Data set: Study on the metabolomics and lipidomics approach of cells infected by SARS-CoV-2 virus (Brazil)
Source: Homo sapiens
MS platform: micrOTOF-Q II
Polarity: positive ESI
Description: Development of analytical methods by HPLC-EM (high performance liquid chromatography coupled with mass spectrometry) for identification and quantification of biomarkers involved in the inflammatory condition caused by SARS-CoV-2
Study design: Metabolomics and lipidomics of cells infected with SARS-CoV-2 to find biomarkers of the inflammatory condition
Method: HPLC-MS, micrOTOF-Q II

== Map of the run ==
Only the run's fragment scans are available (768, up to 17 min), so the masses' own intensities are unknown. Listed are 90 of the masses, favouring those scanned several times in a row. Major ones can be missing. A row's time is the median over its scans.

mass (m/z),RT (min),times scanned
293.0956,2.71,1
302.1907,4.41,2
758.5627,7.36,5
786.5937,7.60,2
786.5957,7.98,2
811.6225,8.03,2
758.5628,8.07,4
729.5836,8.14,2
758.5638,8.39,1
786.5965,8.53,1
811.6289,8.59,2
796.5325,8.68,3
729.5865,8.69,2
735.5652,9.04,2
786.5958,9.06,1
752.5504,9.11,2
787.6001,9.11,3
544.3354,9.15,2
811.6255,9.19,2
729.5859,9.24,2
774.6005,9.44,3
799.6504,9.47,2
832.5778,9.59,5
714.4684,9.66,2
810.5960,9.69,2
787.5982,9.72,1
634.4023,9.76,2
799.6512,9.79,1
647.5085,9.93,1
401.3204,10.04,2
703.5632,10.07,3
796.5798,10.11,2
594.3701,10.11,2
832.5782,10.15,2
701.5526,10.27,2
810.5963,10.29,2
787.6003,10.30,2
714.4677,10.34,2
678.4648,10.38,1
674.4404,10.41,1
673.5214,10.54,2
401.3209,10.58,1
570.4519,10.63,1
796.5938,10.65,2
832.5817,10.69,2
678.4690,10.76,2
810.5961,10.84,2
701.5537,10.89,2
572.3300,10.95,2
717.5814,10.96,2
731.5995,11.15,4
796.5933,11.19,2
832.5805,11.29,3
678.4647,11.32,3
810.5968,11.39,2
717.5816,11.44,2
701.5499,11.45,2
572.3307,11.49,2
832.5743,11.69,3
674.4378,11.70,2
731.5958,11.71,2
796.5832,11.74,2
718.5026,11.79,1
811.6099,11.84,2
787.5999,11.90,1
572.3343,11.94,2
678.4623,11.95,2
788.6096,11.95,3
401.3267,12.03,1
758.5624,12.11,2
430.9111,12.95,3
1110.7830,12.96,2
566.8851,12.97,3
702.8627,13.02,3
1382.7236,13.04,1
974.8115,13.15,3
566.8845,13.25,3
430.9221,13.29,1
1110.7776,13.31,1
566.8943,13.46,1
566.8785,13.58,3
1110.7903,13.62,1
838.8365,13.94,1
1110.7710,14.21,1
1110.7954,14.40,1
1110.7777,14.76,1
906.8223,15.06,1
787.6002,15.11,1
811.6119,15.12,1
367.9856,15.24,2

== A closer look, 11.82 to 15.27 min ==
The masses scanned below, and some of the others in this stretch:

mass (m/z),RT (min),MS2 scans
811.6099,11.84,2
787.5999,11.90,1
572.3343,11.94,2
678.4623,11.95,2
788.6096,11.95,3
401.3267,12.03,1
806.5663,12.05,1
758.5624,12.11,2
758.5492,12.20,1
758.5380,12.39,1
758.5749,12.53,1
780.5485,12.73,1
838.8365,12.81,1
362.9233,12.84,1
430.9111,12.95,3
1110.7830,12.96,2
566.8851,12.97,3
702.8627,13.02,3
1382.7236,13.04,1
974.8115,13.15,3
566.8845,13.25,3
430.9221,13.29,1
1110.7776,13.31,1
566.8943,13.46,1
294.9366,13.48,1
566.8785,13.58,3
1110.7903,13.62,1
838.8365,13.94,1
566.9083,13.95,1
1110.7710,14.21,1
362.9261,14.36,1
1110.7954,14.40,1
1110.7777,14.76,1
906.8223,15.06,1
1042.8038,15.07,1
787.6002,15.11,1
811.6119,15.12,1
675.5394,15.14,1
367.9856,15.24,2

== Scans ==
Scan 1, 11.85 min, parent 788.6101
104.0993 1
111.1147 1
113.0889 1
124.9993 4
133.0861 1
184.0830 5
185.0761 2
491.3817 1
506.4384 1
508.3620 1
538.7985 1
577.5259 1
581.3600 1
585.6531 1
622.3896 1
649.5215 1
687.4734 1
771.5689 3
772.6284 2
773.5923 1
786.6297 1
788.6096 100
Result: Tentative composition C44H87NO8P+.

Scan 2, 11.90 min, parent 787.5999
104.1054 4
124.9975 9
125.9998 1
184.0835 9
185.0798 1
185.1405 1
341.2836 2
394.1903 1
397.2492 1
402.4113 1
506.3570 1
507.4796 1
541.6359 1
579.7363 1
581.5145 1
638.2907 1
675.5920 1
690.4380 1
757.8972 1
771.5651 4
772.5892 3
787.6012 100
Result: Tentative composition C44H85NO8P+. What was isolated is the M+1 isotope of that ion.

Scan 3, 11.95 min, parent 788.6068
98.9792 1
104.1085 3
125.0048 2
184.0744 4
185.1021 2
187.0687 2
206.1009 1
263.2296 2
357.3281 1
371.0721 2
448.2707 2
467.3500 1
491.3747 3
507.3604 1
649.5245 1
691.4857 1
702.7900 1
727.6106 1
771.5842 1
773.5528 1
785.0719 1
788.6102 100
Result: phosphatidylcholine; PC 36:1; C44H86NO8P; [M+H]+.
Fragment ions:
- 206.1009 C8H16NO5+
- 771.5842 C44H84O8P+
- 788.6102 precursor

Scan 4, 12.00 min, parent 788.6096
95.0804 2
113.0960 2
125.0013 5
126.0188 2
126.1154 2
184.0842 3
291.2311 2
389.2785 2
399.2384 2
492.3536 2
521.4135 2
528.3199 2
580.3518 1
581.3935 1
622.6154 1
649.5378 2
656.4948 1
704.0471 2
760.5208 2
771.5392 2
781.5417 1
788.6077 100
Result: Tentatively the lipid PC 36:1 (C44H86NO8P, [M+H]+).

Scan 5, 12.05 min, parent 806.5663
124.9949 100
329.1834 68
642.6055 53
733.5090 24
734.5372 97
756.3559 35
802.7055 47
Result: Tentative composition C46H81NO8P+. This scan alone may not settle the call.

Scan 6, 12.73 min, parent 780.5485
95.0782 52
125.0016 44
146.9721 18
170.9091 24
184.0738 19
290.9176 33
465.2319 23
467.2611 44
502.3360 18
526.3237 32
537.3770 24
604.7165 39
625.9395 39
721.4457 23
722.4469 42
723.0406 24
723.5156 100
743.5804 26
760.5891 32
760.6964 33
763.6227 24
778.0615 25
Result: Probably PC 36:5, C44H78NO8P, as [M+H]+.

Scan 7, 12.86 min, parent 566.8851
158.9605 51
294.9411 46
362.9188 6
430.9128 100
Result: Likely salt cluster ion. Confidence 0.80.

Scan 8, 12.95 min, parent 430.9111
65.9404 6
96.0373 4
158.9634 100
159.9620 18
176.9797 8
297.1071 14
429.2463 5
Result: Likely salt cluster ion. This scan alone may not settle the call. Confidence 0.78.

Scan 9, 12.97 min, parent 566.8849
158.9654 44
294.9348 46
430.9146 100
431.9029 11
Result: Likely salt cluster ion. Confidence 0.80.

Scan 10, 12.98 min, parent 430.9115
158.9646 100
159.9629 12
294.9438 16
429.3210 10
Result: Likely salt cluster ion. Confidence 0.80.

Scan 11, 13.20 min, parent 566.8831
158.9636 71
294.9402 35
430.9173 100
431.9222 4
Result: Likely inorganic or metal-containing ion. Confidence 0.80.

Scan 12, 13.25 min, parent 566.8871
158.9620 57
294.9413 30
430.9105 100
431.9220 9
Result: Likely salt cluster ion. Confidence 0.80.

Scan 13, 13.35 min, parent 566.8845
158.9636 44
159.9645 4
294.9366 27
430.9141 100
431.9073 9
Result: Likely salt cluster ion. Confidence 0.80.

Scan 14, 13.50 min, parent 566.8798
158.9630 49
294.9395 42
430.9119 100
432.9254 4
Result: Likely inorganic or metal-containing ion. Confidence 0.80.

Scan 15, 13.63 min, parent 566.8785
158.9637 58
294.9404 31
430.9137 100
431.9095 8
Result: Likely inorganic or metal-containing ion. Confidence 0.80.

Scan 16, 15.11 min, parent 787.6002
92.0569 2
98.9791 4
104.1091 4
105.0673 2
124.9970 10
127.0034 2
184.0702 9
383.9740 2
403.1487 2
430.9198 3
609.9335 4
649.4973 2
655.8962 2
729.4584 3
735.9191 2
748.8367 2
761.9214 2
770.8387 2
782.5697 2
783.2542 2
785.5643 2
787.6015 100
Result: Tentative composition C44H85NO8P+. What was isolated is the M+1 isotope of that ion.

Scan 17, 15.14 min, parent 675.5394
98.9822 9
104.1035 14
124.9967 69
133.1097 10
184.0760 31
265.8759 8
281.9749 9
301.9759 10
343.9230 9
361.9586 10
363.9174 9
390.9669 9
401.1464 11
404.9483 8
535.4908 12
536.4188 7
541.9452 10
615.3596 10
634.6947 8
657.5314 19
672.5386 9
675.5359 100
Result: Probably SM 32:1;O2, C37H75N2O6P, as [M+H]+.

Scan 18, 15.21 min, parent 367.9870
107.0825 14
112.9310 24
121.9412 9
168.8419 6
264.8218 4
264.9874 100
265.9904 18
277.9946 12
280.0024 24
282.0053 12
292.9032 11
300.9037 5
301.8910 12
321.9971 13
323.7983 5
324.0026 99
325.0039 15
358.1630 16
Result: Likely iron adduct ion: FeC9H14NO11+. This scan alone may not settle the call. Confidence 0.62.

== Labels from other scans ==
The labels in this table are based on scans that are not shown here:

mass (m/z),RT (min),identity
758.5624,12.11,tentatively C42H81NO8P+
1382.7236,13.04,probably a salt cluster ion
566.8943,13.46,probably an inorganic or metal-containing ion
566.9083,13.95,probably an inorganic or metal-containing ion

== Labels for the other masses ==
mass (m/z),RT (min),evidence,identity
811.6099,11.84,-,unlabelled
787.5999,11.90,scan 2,perhaps an isotope peak of C44H85NO8P+
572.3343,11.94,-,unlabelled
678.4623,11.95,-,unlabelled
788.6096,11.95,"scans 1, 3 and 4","PC 36:1, C44H86NO8P [M+H]+"
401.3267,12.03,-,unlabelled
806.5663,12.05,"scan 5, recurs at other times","tentatively C46H81NO8P+ (perhaps background, or a peak's tail)"
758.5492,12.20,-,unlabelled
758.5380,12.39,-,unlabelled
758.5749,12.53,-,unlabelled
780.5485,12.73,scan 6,"likely PC 36:5, C44H78NO8P [M+H]+"
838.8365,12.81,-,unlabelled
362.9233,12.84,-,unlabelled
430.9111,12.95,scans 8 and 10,probably a salt cluster ion
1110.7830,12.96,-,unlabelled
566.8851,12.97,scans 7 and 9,probably a salt cluster ion
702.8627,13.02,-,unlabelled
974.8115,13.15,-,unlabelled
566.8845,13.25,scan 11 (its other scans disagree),probably an inorganic or metal-containing ion
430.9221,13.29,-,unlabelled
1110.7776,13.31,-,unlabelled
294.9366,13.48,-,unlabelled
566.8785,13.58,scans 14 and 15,probably an inorganic or metal-containing ion
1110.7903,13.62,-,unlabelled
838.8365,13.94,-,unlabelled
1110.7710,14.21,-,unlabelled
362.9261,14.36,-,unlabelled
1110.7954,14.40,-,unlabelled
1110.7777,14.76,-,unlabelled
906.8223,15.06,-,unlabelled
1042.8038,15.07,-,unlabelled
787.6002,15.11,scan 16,perhaps an isotope peak of C44H85NO8P+
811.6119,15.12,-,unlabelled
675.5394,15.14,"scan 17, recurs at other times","likely SM 32:1;O2, C37H75N2O6P [M+H]+ (perhaps background, or a peak's tail)"
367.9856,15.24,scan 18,probably an iron adduct ion